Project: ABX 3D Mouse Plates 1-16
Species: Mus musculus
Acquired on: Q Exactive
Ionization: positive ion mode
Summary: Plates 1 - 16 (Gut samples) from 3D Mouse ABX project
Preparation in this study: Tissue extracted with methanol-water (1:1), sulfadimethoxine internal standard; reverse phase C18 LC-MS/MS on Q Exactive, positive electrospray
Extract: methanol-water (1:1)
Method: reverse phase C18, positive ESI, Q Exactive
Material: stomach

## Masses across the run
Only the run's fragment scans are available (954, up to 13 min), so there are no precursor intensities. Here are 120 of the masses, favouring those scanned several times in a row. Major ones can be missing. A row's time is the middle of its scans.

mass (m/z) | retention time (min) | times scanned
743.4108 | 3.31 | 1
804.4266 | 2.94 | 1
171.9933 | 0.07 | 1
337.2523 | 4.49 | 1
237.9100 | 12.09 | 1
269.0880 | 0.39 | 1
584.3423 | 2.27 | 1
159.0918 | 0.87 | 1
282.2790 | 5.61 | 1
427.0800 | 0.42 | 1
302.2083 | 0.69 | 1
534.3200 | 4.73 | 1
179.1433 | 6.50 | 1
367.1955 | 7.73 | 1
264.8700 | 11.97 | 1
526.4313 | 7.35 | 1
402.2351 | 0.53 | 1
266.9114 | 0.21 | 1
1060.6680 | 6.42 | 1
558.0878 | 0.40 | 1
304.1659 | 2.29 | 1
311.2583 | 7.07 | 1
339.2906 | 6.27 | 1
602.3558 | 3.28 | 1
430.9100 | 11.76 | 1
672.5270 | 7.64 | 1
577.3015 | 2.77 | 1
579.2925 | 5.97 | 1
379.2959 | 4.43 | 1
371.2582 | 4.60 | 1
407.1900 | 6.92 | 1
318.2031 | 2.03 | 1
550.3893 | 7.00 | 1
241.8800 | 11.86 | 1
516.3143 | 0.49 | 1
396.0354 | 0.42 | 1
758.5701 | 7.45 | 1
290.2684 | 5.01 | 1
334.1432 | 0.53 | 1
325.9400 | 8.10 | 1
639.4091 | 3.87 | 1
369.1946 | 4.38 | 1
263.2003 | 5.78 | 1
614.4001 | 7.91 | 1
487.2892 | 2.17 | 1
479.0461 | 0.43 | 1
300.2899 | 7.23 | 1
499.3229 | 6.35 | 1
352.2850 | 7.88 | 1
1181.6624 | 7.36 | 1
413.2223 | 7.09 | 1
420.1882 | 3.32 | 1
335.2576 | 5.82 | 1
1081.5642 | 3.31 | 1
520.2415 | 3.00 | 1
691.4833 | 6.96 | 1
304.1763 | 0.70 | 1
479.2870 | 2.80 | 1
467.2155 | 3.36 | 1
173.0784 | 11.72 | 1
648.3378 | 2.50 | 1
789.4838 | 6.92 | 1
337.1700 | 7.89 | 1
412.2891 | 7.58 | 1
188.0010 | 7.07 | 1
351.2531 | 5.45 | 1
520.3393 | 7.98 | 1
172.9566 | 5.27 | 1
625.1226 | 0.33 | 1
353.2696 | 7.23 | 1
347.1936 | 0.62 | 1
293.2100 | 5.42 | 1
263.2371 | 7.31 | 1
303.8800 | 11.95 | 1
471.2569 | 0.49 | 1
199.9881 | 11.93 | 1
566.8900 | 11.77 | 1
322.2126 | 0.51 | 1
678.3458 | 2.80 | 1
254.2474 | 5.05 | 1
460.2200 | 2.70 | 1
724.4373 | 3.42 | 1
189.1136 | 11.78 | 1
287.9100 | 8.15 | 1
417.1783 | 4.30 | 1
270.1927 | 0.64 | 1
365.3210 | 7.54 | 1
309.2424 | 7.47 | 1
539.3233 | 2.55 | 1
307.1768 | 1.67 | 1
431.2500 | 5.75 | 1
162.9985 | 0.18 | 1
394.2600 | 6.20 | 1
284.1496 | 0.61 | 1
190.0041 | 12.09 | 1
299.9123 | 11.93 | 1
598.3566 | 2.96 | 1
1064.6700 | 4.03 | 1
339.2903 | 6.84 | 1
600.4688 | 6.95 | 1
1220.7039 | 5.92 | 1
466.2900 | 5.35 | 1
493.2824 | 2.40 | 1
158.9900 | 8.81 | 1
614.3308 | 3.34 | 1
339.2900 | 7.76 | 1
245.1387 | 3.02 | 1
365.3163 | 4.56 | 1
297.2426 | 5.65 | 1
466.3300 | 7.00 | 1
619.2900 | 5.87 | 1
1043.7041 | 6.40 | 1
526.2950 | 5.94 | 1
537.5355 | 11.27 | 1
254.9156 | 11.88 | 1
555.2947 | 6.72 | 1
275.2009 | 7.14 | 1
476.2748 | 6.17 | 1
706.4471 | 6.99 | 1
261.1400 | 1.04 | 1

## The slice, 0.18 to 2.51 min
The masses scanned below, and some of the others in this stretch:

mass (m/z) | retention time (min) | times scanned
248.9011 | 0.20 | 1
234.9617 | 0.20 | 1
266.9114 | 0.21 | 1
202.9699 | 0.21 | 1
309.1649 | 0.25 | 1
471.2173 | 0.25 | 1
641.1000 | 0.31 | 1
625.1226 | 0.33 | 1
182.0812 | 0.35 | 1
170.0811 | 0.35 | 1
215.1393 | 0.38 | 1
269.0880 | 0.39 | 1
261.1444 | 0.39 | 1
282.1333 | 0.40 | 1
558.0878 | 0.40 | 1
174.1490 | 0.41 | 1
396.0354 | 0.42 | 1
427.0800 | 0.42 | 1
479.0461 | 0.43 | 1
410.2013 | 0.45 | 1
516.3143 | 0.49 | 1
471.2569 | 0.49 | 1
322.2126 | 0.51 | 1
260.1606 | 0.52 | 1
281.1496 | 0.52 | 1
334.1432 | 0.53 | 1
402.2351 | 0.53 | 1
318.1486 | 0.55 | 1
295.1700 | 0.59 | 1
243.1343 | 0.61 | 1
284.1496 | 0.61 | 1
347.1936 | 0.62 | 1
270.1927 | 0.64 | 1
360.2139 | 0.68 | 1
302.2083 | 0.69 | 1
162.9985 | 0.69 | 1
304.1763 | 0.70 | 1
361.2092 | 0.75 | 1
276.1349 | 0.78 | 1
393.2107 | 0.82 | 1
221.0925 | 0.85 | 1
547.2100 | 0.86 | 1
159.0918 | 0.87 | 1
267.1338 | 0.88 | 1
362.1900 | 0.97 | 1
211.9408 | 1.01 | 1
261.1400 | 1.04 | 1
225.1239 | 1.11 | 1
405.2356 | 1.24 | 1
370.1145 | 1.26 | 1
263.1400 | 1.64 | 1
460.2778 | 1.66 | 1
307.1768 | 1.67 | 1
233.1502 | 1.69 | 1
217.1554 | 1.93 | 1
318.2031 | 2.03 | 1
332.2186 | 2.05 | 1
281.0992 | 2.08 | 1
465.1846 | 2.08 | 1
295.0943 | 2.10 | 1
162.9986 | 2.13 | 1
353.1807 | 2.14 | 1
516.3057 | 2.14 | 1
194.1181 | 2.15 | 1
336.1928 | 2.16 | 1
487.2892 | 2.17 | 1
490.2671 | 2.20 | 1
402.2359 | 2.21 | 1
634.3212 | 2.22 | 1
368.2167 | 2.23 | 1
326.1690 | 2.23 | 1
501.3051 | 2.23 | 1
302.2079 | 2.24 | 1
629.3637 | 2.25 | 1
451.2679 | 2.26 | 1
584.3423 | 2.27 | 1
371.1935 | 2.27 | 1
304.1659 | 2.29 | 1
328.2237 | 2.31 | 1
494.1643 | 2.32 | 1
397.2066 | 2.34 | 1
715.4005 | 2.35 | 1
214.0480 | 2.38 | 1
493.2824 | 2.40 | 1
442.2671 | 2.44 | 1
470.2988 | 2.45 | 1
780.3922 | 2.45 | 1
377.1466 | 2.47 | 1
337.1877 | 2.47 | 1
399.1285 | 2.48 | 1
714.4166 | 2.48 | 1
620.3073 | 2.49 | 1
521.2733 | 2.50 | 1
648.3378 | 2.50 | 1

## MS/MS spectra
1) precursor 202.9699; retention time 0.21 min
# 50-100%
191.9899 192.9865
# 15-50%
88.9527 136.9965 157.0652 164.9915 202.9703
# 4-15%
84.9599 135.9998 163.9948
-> No confident match or formula.

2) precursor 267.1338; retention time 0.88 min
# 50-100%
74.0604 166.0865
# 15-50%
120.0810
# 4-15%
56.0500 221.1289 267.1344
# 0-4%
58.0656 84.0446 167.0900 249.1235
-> C13H18N2O4, seen as [M+H]+. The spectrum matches H-Thr-Phe-OH, CC(O)C(N)C(=O)NC(Cc1ccccc1)C(=O)O (MSI level 2).
Annotated peaks:
- 267.1344: C13H19N2O4+ (precursor)
- 249.1235: C13H17N2O3+
- 221.1289: C12H17N2O2+
- 166.0865: C9H12NO2+ from *NC(Cc1ccccc1)C(=O)O
- 120.0810: C8H10N+ phenylalanine immonium
- 84.0446: C4H6NO+
- 74.0604: C3H8NO+
- 58.0656: C3H8N+
- 56.0500: C3H6N+

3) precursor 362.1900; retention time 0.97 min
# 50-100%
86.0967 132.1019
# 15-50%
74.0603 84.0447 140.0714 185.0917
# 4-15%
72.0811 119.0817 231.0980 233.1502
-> Likely formula C15H27N3O7 ([M+H]+, ion C15H28N3O7+).
Ranked candidates for C15H27N3O7 [M+H]+:
- Glu-Thr-Leu, CC(C)CC(NC(=O)C(NC(=O)C(N)CCC(=O)O)C(C)O)C(=O)O (7%)
- Glu-Thr-Ile, CCC(C)C(NC(=O)C(NC(=O)C(N)CCC(=O)O)C(C)O)C(=O)O (4%)
- other (89%)
Annotated peaks:
- 233.1502: C10H21N2O4+
- 231.0980: C9H15N2O5+
- 185.0917: C8H13N2O3+
- 140.0714: C7H10NO2+
- 132.1019: C6H14NO2+
- 119.0817: C4H11N2O2+
- 86.0967: C5H12N+
- 84.0447: C4H6NO+
- 74.0603: C3H8NO+
- 72.0811: C4H10N+

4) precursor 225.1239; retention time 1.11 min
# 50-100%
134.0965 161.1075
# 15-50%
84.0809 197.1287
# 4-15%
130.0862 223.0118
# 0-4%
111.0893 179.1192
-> [M+H]+ of C11H16N2O3; best candidate, uncertain: 2-amino-6-(2-formylpyrrol-1-yl)hexanoic acid, NC(CCCCn1cccc1C=O)C(=O)O.
Ranked candidates for C11H16N2O3 [M+H]+:
- 2-amino-6-(2-formylpyrrol-1-yl)hexanoic acid, NC(CCCCn1cccc1C=O)C(=O)O (53%)
- other (47%)
Annotated peaks:
- 197.1287: C10H17N2O2+
- 161.1075: C10H13N2+
- 134.0965: C9H12N+
- 130.0862: C6H12NO2+
- 84.0809: C5H10N+

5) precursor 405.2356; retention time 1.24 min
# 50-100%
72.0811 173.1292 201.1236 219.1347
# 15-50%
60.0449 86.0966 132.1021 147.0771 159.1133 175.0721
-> Likely formula C17H32N4O7 ([M+H]+, ion C17H33N4O7+). Class: Polypeptides.
Ranked candidates for C17H32N4O7 [M+H]+:
- CC(C)CC(NC(=O)C(CO)NC(=O)C(CO)NC(=O)C(N)C(C)C)C(=O)O (in silico) (11%)
- CCC(C)C(NC(=O)C(CO)NC(=O)C(CO)NC(=O)C(N)C(C)C)C(=O)O (in silico) (7%)
- other (82%)
Annotated peaks:
- 219.1347: C9H19N2O4+
- 201.1236: C9H17N2O3+
- 175.0721: C6H11N2O4+
- 173.1292: C8H17N2O2+
- 159.1133: C7H15N2O2+
- 147.0771: C5H11N2O3+
- 132.1021: C6H14NO2+
- 86.0966: C5H12N+
- 72.0811: C4H10N+
- 60.0449: C2H6NO+

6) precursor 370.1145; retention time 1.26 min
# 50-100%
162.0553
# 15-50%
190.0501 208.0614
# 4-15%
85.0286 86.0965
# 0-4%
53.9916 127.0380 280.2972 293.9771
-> Likely formula C16H19NO9 ([M+H]+, ion C16H20NO9+).
Ranked candidates for C16H19NO9 [M+H]+:
- 7-hydroxy-2-oxindole-3-acetic acid beta-glucoside, O=C(O)CC1C(=O)Nc2c(OC3OC(CO)C(O)C(O)C3O)cccc21 (15%)
- other (85%)
Annotated peaks:
- 208.0614: C10H10NO4+
- 190.0501: C10H8NO3+
- 162.0553: C9H8NO2+
- 86.0965: C5H12N+
- 85.0286: C4H5O2+

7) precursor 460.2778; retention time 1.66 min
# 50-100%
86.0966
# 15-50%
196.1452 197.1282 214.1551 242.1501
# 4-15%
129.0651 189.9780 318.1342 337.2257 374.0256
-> Likely formula C20H37N5O7 ([M+H]+, ion C20H38N5O7+).
Annotated peaks:
- 242.1501: C11H20N3O3+
- 214.1551: C10H20N3O2+
- 197.1282: C10H17N2O2+
- 196.1452: C10H18N3O+
- 86.0966: C5H12N+

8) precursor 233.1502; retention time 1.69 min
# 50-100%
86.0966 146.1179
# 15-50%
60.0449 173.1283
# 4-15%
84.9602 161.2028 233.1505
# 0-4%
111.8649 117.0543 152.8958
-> Likely formula C10H20N2O4 ([M+H]+, ion C10H21N2O4+). Class: Carboxylic acids and derivatives.
Ranked candidates for C10H20N2O4 [M+H]+:
- CCC(C)C(NC(=O)C(N)CO)C(=O)OC (in silico) (12%)
- other (88%)
Annotated peaks:
- 233.1505: C10H21N2O4+ (precursor)
- 173.1283: C8H17N2O2+
- 146.1179: C7H16NO2+
- 86.0966: C5H12N+
- 60.0449: C2H6NO+

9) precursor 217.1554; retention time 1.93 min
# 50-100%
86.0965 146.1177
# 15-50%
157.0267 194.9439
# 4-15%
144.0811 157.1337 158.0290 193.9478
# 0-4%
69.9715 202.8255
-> Likely formula C10H20N2O3 ([M+H]+, ion C10H21N2O3+). Class: Carboxylic acids and derivatives.
Annotated peaks:
- 157.1337: C8H17N2O+
- 146.1177: C7H16NO2+
- 86.0965: C5H12N+

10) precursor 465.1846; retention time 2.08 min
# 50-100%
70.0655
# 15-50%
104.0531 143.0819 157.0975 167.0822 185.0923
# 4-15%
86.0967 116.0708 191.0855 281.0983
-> Tentative composition C18H33N4O6S2+.
Ranked candidates for C18H32N4O6S2 [M+H]+:
- CSCCC(NC(=O)C(CCSC)NC(=O)C(CO)NC(=O)C1CCCN1)C(=O)O (in silico) (7%)
- CSCCC(N)C(=O)N1CCCC1C(=O)NC(CO)C(=O)NC(CCSC)C(=O)O (in silico) (4%)
- other (89%)
Annotated peaks:
- 281.0983: C10H21N2O3S2+
- 185.0923: C8H13N2O3+
- 167.0822: C8H11N2O2+
- 157.0975: C7H13N2O2+
- 143.0819: C6H11N2O2+
- 116.0708: C5H10NO2+
- 104.0531: C4H10NS+
- 86.0967: C5H12N+
- 70.0655: C4H8N+

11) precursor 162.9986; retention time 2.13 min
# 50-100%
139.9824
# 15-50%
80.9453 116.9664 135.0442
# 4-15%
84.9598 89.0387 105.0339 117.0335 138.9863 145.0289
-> Reads as inorganic or metal-containing ion.

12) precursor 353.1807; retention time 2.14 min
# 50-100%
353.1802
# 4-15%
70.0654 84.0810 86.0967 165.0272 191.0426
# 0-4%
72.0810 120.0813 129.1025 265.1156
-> Fragments with one fitting formula: 129.1025 C6H13N2O+, 120.0813 C8H10N+, 86.0967 C5H12N+, 84.0810 C5H10N+, 72.0810 C4H10N+, 70.0654 C4H8N+.

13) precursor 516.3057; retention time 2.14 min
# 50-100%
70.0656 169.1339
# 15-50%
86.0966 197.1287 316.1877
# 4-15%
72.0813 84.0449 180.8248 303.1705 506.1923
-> Likely formula C23H41N5O8 ([M+H]+, ion C23H42N5O8+). Class: Polypeptides. This scan alone may not settle the call.
Annotated peaks:
- 316.1877: C14H26N3O5+
- 197.1287: C10H17N2O2+
- 169.1339: C9H17N2O+
- 86.0966: C5H12N+
- 84.0449: C4H6NO+
- 72.0813: C4H10N+
- 70.0656: C4H8N+

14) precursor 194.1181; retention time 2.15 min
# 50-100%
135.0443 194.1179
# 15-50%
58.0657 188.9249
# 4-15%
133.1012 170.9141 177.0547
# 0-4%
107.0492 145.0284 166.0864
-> [M]+ of C11H16NO2; a weak lead is (4-carboxyphenyl)methyl-trimethylazanium, C[N+](C)(C)Cc1ccc(C(=O)O)cc1 or something close to it. Class: Benzene and substituted derivatives.
Ranked candidates for C11H16NO2 [M]+:
- (4-carboxyphenyl)methyl-trimethylazanium, C[N+](C)(C)Cc1ccc(C(=O)O)cc1 (43%)
- (3-carboxyphenyl)methyl-trimethylazanium, C[N+](C)(C)Cc1cccc(C(=O)O)c1 (3%)
- other (54%)
Annotated peaks:
- 194.1179: C11H16NO2+ (precursor)
- 135.0443: C8H7O2+
- 133.1012: C10H13+
- 58.0657: C3H8N+

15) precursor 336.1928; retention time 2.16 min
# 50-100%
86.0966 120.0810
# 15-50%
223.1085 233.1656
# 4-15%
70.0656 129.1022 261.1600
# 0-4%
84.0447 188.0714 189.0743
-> [M+H]+ of C17H25N3O4; a weak lead is Leu-Phe-Gly, CC(C)CC(N)C(=O)NC(Cc1ccccc1)C(=O)NCC(=O)O or something close to it. Class: Polypeptides.
Ranked candidates for C17H25N3O4 [M+H]+:
- Leu-Phe-Gly, CC(C)CC(N)C(=O)NC(Cc1ccccc1)C(=O)NCC(=O)O (38%)
- Ile-Phe-Gly, CCC(C)C(N)C(=O)NC(Cc1ccccc1)C(=O)NCC(=O)O (7%)
- other (55%)
Annotated peaks:
- 261.1600: C15H21N2O2+
- 233.1656: C14H21N2O+
- 223.1085: C11H15N2O3+
- 129.1022: C6H13N2O+
- 120.0810: C8H10N+
- 86.0966: C5H12N+
- 70.0656: C4H8N+

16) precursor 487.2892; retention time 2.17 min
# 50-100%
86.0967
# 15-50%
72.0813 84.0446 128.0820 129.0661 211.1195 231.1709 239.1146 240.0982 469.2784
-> Likely formula C21H38N6O7 ([M+H]+, ion C21H39N6O7+). Class: Polypeptides.
Ranked candidates for C21H38N6O7 [M+H]+:
- CC(C)CC(NC(=O)C(CCC(N)=O)NC(=O)C(N)CCC(N)=O)C(=O)NC(C(=O)O)C(C)C (in silico) (12%)
- other (88%)
Annotated peaks:
- 469.2784: C21H37N6O6+
- 240.0982: C10H14N3O4+
- 239.1146: C10H15N4O3+
- 231.1709: C11H23N2O3+
- 211.1195: C9H15N4O2+
- 129.0661: C5H9N2O2+
- 128.0820: C5H10N3O+
- 86.0967: C5H12N+
- 84.0446: C4H6NO+
- 72.0813: C4H10N+

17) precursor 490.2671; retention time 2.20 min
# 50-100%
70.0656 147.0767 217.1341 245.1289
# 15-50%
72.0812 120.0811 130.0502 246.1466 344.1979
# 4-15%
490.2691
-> Likely formula C24H35N5O6 ([M+H]+, ion C24H36N5O6+). Class: Polypeptides.
Ranked candidates for C24H35N5O6 [M+H]+:
- CC(C)C(NC(=O)C(Cc1ccccc1)NC(=O)C1CCCN1)C(=O)NC(CCC(N)=O)C(=O)O (in silico) (23%)
- other (77%)
Annotated peaks:
- 490.2691: C24H36N5O6+ (precursor)
- 344.1979: C19H26N3O3+
- 245.1289: C14H17N2O2+
- 217.1341: C13H17N2O+
- 147.0767: C5H11N2O3+
- 130.0502: C5H8NO3+
- 120.0811: C8H10N+
- 72.0812: C4H10N+
- 70.0656: C4H8N+

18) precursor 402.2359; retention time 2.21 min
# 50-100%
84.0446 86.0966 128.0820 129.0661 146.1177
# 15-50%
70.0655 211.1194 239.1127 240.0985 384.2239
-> Likely formula C17H31N5O6 ([M+H]+, ion C17H32N5O6+). Class: Polypeptides.
Ranked candidates for C17H31N5O6 [M+H]+:
- COC(=O)C(CC(C)C)NC(=O)C(CCC(N)=O)NC(=O)C(N)CCC(N)=O (in silico) (13%)
- CCC(C)C(NC(=O)C(CCC(N)=O)NC(=O)C(N)CCC(N)=O)C(=O)OC (in silico) (3%)
- other (84%)
Annotated peaks:
- 384.2239: C17H30N5O5+
- 240.0985: C10H14N3O4+
- 211.1194: C9H15N4O2+
- 146.1177: C7H16NO2+
- 129.0661: C5H9N2O2+
- 128.0820: C5H10N3O+
- 86.0966: C5H12N+
- 84.0446: C4H6NO+
- 70.0655: C4H8N+

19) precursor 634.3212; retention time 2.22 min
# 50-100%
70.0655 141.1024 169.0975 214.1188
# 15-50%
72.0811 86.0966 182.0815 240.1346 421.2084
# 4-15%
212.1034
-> Likely formula C29H43N7O9 ([M+H]+, ion C29H44N7O9+).
Ranked candidates for C29H43N7O9 [M+H]+:
- CC(NC(=O)C(C)NC(=O)C1CCCN1C(=O)C(CC(N)=O)NC(=O)C(N)C(C)C)C(=O)NC(Cc1ccc(O)cc1)C(=O)O (in silico) (17%)
- other (83%)
Annotated peaks:
- 421.2084: C20H29N4O6+
- 240.1346: C11H18N3O3+
- 214.1188: C9H16N3O3+
- 212.1034: C9H14N3O3+
- 182.0815: C9H12NO3+
- 169.0975: C8H13N2O2+
- 141.1024: C7H13N2O+
- 86.0966: C5H12N+
- 72.0811: C4H10N+
- 70.0655: C4H8N+

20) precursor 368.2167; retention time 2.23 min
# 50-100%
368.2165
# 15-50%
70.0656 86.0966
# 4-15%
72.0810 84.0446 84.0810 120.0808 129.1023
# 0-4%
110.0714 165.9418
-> Fragments with one fitting formula: 120.0808 C8H10N+, 110.0714 C5H8N3+, 86.0966 C5H12N+, 84.0810 C5H10N+, 84.0446 C4H6NO+, 72.0810 C4H10N+, 70.0656 C4H8N+.

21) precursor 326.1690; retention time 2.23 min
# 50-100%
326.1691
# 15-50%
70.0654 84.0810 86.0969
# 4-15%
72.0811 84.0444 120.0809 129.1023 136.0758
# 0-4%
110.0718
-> Likely formula C13H25N3O5 ([M+Na]+, ion C13H25N3NaO5+). Class: Polypeptides. This ion alone may not settle the call.
Annotated peaks:
- 326.1691: C13H25N3NaO5+ (precursor)
- 136.0758: C8H10NO+
- 129.1023: C6H13N2O+
- 120.0809: C8H10N+
- 110.0718: C5H8N3+
- 86.0969: C5H12N+
- 84.0810: C5H10N+
- 84.0444: C4H6NO+
- 72.0811: C4H10N+
- 70.0654: C4H8N+

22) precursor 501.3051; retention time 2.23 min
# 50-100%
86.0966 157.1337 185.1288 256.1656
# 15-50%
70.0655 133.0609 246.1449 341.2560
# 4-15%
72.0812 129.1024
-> Likely formula C22H40N6O7 ([M+H]+, ion C22H41N6O7+). Class: Carboxylic acids and derivatives.
Annotated peaks:
- 341.2560: C17H33N4O3+
- 256.1656: C12H22N3O3+
- 246.1449: C10H20N3O4+
- 185.1288: C9H17N2O2+
- 157.1337: C8H17N2O+
- 133.0609: C4H9N2O3+
- 129.1024: C6H13N2O+
- 86.0966: C5H12N+
- 72.0812: C4H10N+
- 70.0655: C4H8N+

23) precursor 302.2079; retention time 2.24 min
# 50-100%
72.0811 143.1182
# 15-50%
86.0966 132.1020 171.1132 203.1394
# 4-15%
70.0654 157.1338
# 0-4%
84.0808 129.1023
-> Likely formula C14H27N3O4 ([M+H]+, ion C14H28N3O4+).
Ranked candidates for C14H27N3O4 [M+H]+:
- Ala-Val-Ile, CCC(C)C(NC(=O)C(NC(=O)C(C)N)C(C)C)C(=O)O (17%)
- Ala-Val-Leu, CC(C)CC(NC(=O)C(NC(=O)C(C)N)C(C)C)C(=O)O (12%)
- other (71%)
Annotated peaks:
- 203.1394: C9H19N2O3+
- 171.1132: C8H15N2O2+
- 157.1338: C8H17N2O+
- 143.1182: C7H15N2O+
- 132.1020: C6H14NO2+
- 86.0966: C5H12N+
- 72.0811: C4H10N+
- 70.0654: C4H8N+

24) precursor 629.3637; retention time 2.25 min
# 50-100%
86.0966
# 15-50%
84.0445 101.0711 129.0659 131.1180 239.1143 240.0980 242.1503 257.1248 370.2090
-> Likely formula C27H48N8O9 ([M+H]+, ion C27H49N8O9+). Class: Polypeptides.
Annotated peaks:
- 242.1503: C11H20N3O3+
- 240.0980: C10H14N3O4+
- 239.1143: C10H15N4O3+
- 131.1180: C6H15N2O+
- 129.0659: C5H9N2O2+
- 101.0711: C4H9N2O+
- 86.0966: C5H12N+
- 84.0445: C4H6NO+

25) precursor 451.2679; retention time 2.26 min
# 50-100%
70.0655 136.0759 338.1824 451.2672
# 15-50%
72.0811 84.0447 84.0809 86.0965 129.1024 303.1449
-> [M+H]+ of C21H34N6O5; a weak lead is tyrosylisoleucylarginine, CCC(C)C(NC(=O)C(N)Cc1ccc(O)cc1)C(=O)NC(CCCN=C(N)N)C(=O)O or something close to it. Class: Polypeptides.
Annotated peaks:
- 451.2672: C21H35N6O5+ (precursor)
- 338.1824: C15H24N5O4+
- 303.1449: C15H19N4O3+
- 136.0759: C8H10NO+
- 129.1024: C6H13N2O+
- 86.0965: C5H12N+
- 84.0809: C5H10N+
- 84.0447: C4H6NO+
- 72.0811: C4H10N+
- 70.0655: C4H8N+

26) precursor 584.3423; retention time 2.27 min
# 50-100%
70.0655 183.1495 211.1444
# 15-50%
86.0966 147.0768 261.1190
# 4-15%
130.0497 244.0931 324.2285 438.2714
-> Likely formula C26H45N7O8 ([M+H]+, ion C26H46N7O8+). Class: Polypeptides.
Annotated peaks:
- 438.2714: C21H36N5O5+
- 324.2285: C17H30N3O3+
- 261.1190: C9H17N4O5+
- 244.0931: C9H14N3O5+
- 211.1444: C11H19N2O2+
- 183.1495: C10H19N2O+
- 147.0768: C5H11N2O3+
- 130.0497: C5H8NO3+
- 86.0966: C5H12N+
- 70.0655: C4H8N+

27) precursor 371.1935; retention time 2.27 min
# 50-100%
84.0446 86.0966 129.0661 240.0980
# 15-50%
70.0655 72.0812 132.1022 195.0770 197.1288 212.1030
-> Likely formula C16H26N4O6 ([M+H]+, ion C16H27N4O6+).
Ranked candidates for C16H26N4O6 [M+H]+:
- CC(C)CC(NC(=O)C(CCC(N)=O)NC(=O)C1CCC(=O)N1)C(=O)O (in silico) (9%)
- CCC(C)C(NC(=O)C(CCC(N)=O)NC(=O)C1CCC(=O)N1)C(=O)O (in silico) (3%)
- other (88%)
Annotated peaks:
- 240.0980: C10H14N3O4+
- 212.1030: C9H14N3O3+
- 197.1288: C10H17N2O2+
- 195.0770: C9H11N2O3+
- 132.1022: C6H14NO2+
- 129.0661: C5H9N2O2+
- 86.0966: C5H12N+
- 84.0446: C4H6NO+
- 72.0812: C4H10N+
- 70.0655: C4H8N+

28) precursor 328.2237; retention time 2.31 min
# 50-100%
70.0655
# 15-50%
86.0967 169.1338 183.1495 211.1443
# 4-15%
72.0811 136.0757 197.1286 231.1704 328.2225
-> Likely formula C16H29N3O4 ([M+H]+, ion C16H30N3O4+).
Ranked candidates for C16H29N3O4 [M+H]+:
- Ile-Pro-Val, CCC(C)C(N)C(=O)N1CCCC1C(=O)NC(C(=O)O)C(C)C (28%)
- Leu-Pro-Val, CC(C)CC(N)C(=O)N1CCCC1C(=O)NC(C(=O)O)C(C)C (10%)
- CCC(C)C(NC(=O)C1CCCN1C(=O)C(N)C(C)C)C(=O)O (3%)
- other (59%)
Annotated peaks:
- 328.2225: C16H30N3O4+ (precursor)
- 231.1704: C11H23N2O3+
- 211.1443: C11H19N2O2+
- 197.1286: C10H17N2O2+
- 183.1495: C10H19N2O+
- 169.1338: C9H17N2O+
- 136.0757: C8H10NO+
- 86.0967: C5H12N+
- 72.0811: C4H10N+
- 70.0655: C4H8N+

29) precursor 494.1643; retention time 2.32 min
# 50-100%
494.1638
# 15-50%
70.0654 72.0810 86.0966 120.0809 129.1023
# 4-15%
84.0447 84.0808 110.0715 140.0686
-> Fragments with one fitting formula: 120.0809 C8H10N+, 86.0966 C5H12N+, 84.0808 C5H10N+, 84.0447 C4H6NO+, 72.0810 C4H10N+, 70.0654 C4H8N+.

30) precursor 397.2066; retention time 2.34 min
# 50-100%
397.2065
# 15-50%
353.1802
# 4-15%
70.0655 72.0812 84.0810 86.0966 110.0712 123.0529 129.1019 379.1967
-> Tentative composition C16H30N4NaO6+.
Annotated peaks:
- 397.2065: C16H30N4NaO6+ (precursor)
- 379.1967: C16H28N4NaO5+
- 353.1802: C14H26N4NaO5+
- 129.1019: C6H13N2O+
- 123.0529: C4H8N2NaO+
- 110.0712: C5H8N3+
- 86.0966: C5H12N+
- 84.0810: C5H10N+
- 72.0812: C4H10N+
- 70.0655: C4H8N+

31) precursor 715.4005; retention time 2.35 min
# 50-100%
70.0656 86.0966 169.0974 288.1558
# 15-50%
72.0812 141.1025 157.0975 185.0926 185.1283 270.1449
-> Tentative composition C31H55N8O11+.
Ranked candidates for C31H54N8O11 [M+H]+:
- CC(C)CC(N)C(=O)NC(C)C(=O)NCC(=O)NC(C(=O)NC(CO)C(=O)N1CCCC1C(=O)NC(C)C(=O)NC(C(=O)O)C(C)O)C(C)C (in silico) (12%)
- other (88%)
Annotated peaks:
- 270.1449: C12H20N3O4+
- 185.1283: C9H17N2O2+
- 185.0926: C8H13N2O3+
- 169.0974: C8H13N2O2+
- 157.0975: C7H13N2O2+
- 141.1025: C7H13N2O+
- 86.0966: C5H12N+
- 72.0812: C4H10N+
- 70.0656: C4H8N+

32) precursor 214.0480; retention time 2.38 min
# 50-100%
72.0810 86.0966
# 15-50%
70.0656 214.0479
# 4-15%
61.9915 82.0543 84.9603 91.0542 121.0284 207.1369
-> Tentative composition C10H9NNaO3+. The call may need more than this one scan. Much of the strong signal is not assigned to this ion.

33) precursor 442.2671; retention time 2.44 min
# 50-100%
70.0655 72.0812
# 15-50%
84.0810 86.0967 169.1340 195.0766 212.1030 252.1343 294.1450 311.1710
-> Tentative composition C20H36N5O6+. This ion alone may not settle the call.
Annotated peaks:
- 311.1710: C14H23N4O4+
- 294.1450: C14H20N3O4+
- 252.1343: C12H18N3O3+
- 212.1030: C9H14N3O3+
- 195.0766: C9H11N2O3+
- 169.1340: C9H17N2O+
- 86.0967: C5H12N+
- 84.0810: C5H10N+
- 72.0812: C4H10N+
- 70.0655: C4H8N+

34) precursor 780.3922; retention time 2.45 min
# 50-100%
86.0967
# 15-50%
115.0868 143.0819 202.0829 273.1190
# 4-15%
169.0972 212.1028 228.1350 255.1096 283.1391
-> Tentative composition C34H54N9O12+.
Annotated peaks:
- 283.1391: C11H23O8+
- 228.1350: C10H18N3O3+
- 212.1028: C9H14N3O3+
- 169.0972: C8H13N2O2+
- 143.0819: C6H11N2O2+
- 115.0868: C5H11N2O+
- 86.0967: C5H12N+

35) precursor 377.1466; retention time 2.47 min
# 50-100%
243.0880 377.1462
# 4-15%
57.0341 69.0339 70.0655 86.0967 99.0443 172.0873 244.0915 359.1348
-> [M+H]+ of Riboflavin (C17H20N4O6); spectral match. Cc1cc2nc3c(=O)[nH]c(=O)nc-3n(CC(O)C(O)C(O)CO)c2cc1C. (Pteridines and derivatives).
Annotated peaks:
- 377.1462: C17H21N4O6+ (precursor)
- 359.1348: C17H19N4O5+
- 172.0873: C10H10N3+
- 99.0443: C5H7O2+
- 69.0339: C4H5O+
- 57.0341: C3H5O+

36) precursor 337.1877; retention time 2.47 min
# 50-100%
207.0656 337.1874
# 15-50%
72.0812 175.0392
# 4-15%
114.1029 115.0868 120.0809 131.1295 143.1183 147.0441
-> Likely Sinapoylagmatine, COc1cc(C=CC(=O)NCCCCN=C(N)N)cc(OC)c1O or a close isomer (C16H24N4O4, [M+H]+). Class: Cinnamic acids and derivatives.
Ranked candidates for C16H24N4O4 [M+H]+:
- Sinapoylagmatine, COc1cc(C=CC(=O)NCCCCN=C(N)N)cc(OC)c1O (33%)
- other (67%)
Annotated peaks:
- 337.1874: C16H25N4O4+ (precursor)
- 207.0656: C11H11O4+
- 175.0392: C10H7O3+
- 147.0441: C9H7O2+
- 143.1183: C7H15N2O+
- 131.1295: C5H15N4+
- 120.0809: C8H10N+
- 115.0868: C5H11N2O+
- 114.1029: C5H12N3+
- 72.0812: C4H10N+

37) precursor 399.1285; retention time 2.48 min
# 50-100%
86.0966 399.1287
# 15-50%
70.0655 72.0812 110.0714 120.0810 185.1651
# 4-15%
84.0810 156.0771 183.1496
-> Elutes with scan 35, and the two masses fit one molecule, C17H20N4O6, as [M+H]+ there and [M+Na]+ here. [M+Na]+ of C17H20N4O6, probably Riboflavin, Cc1cc2nc3c(=O)[nH]c(=O)nc-3n(CC(O)C(O)C(O)CO)c2cc1C.
Ranked candidates for C17H20N4O6 [M+Na]+:
- Riboflavin, Cc1cc2nc3c(=O)[nH]c(=O)nc-3n(CC(O)C(O)C(O)CO)c2cc1C (74%)
- other (26%)
Annotated peaks:
- 399.1287: C17H20N4NaO6+ (precursor)
- 156.0771: C6H10N3O2+
- 120.0810: C8H10N+
- 110.0714: C5H8N3+
- 86.0966: C5H12N+
- 84.0810: C5H10N+
- 72.0812: C4H10N+
- 70.0655: C4H8N+

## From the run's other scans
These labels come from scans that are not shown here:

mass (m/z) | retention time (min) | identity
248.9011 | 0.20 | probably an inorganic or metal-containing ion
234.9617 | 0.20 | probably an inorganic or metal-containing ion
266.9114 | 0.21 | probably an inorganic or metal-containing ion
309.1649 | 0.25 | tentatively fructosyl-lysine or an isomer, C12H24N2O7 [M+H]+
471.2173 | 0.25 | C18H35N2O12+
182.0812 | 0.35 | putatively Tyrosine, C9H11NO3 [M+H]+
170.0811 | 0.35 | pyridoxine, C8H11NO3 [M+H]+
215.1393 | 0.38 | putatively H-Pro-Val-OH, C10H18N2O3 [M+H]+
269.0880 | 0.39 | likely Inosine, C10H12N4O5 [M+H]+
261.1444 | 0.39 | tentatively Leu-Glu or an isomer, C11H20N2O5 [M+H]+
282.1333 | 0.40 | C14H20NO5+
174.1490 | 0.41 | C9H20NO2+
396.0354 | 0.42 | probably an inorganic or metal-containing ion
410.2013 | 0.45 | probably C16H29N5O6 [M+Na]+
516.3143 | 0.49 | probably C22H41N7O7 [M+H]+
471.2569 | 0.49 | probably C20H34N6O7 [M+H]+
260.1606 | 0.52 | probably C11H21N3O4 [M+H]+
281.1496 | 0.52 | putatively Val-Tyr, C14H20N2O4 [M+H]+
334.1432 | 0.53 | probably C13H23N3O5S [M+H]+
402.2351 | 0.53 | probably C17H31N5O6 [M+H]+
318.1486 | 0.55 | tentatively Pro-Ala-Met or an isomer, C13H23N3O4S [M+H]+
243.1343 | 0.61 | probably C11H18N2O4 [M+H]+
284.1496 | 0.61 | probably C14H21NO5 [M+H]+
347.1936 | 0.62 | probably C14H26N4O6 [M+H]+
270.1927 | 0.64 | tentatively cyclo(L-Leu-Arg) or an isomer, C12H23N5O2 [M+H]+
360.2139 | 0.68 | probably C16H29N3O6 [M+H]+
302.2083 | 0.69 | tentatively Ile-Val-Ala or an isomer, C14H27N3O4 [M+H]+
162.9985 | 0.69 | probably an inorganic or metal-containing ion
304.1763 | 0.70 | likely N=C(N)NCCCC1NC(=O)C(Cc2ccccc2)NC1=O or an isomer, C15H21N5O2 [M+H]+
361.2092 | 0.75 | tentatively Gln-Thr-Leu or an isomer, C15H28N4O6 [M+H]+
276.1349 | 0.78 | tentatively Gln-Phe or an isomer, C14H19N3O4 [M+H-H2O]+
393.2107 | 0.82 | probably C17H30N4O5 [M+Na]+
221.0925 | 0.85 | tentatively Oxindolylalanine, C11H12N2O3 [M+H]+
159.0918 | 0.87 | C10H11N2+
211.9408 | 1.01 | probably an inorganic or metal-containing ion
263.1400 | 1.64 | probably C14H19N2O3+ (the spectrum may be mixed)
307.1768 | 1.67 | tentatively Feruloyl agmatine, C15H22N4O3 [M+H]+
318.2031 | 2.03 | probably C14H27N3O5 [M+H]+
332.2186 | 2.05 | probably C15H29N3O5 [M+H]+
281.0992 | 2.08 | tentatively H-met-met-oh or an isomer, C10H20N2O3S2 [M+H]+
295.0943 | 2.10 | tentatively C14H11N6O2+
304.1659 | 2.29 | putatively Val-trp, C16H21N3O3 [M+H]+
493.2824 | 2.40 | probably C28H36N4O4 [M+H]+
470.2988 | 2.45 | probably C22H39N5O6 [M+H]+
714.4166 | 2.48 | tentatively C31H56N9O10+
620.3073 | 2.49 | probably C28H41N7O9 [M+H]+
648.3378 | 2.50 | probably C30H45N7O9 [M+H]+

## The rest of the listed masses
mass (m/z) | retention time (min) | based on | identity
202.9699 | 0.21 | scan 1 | unknown
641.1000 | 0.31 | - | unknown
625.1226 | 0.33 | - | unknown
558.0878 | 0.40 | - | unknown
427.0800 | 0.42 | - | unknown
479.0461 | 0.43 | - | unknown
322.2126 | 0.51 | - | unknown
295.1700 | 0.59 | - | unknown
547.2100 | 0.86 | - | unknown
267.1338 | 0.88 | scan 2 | putatively H-Thr-Phe-OH, C13H18N2O4 [M+H]+
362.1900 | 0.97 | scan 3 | probably C15H27N3O7 [M+H]+
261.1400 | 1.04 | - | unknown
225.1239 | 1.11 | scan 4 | tentatively 2-amino-6-(2-formylpyrrol-1-yl)hexanoic acid, C11H16N2O3 [M+H]+
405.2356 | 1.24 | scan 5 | probably C17H32N4O7 [M+H]+
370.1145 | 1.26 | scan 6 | probably C16H19NO9 [M+H]+
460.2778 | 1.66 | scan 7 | probably C20H37N5O7 [M+H]+
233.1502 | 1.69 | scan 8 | probably C10H20N2O4 [M+H]+
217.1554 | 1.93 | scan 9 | probably C10H20N2O3 [M+H]+
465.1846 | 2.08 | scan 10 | tentatively C18H33N4O6S2+
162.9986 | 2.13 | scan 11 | probably an inorganic or metal-containing ion
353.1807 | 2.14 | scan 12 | unknown
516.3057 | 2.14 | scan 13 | probably C23H41N5O8 [M+H]+
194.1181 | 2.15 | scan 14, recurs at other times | tentatively (4-carboxyphenyl)methyl-trimethylazanium or an isomer, C11H16NO2 [M]+, usually a lab contaminant (perhaps background, or a peak's tail)
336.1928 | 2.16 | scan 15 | tentatively Leu-Phe-Gly or an isomer, C17H25N3O4 [M+H]+
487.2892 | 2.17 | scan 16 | probably C21H38N6O7 [M+H]+
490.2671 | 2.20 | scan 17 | probably C24H35N5O6 [M+H]+
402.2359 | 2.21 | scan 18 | probably C17H31N5O6 [M+H]+
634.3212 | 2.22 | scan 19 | probably C29H43N7O9 [M+H]+
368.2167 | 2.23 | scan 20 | unknown
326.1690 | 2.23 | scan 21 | probably C13H25N3O5 [M+Na]+
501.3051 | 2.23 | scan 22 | probably C22H40N6O7 [M+H]+
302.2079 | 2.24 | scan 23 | probably C14H27N3O4 [M+H]+
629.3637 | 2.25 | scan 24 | probably C27H48N8O9 [M+H]+
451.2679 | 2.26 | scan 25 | tentatively tyrosylisoleucylarginine or an isomer, C21H34N6O5 [M+H]+
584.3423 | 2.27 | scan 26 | probably C26H45N7O8 [M+H]+
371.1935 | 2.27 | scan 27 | probably C16H26N4O6 [M+H]+
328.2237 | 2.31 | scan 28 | probably C16H29N3O4 [M+H]+
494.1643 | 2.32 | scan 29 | unknown
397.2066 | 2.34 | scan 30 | tentatively C16H30N4NaO6+
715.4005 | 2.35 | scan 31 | tentatively C31H55N8O11+
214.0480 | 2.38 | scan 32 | tentatively C10H9NNaO3+ (the spectrum may be mixed)
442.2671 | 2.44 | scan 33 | tentatively C20H36N5O6+
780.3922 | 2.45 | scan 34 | tentatively C34H54N9O12+
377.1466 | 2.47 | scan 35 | putatively Riboflavin, C17H20N4O6 [M+H]+
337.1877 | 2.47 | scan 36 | likely Sinapoylagmatine or an isomer, C16H24N4O4 [M+H]+
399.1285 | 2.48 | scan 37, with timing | probably [M+Na]+ of the molecule that gives 377.1466 (putatively Riboflavin)
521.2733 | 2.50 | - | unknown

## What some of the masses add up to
- At 2.47 min, 2 masses probably come from one molecule, putatively Riboflavin (C17H20N4O6): 377.1466 [M+H]+ and 399.1285 [M+Na]+.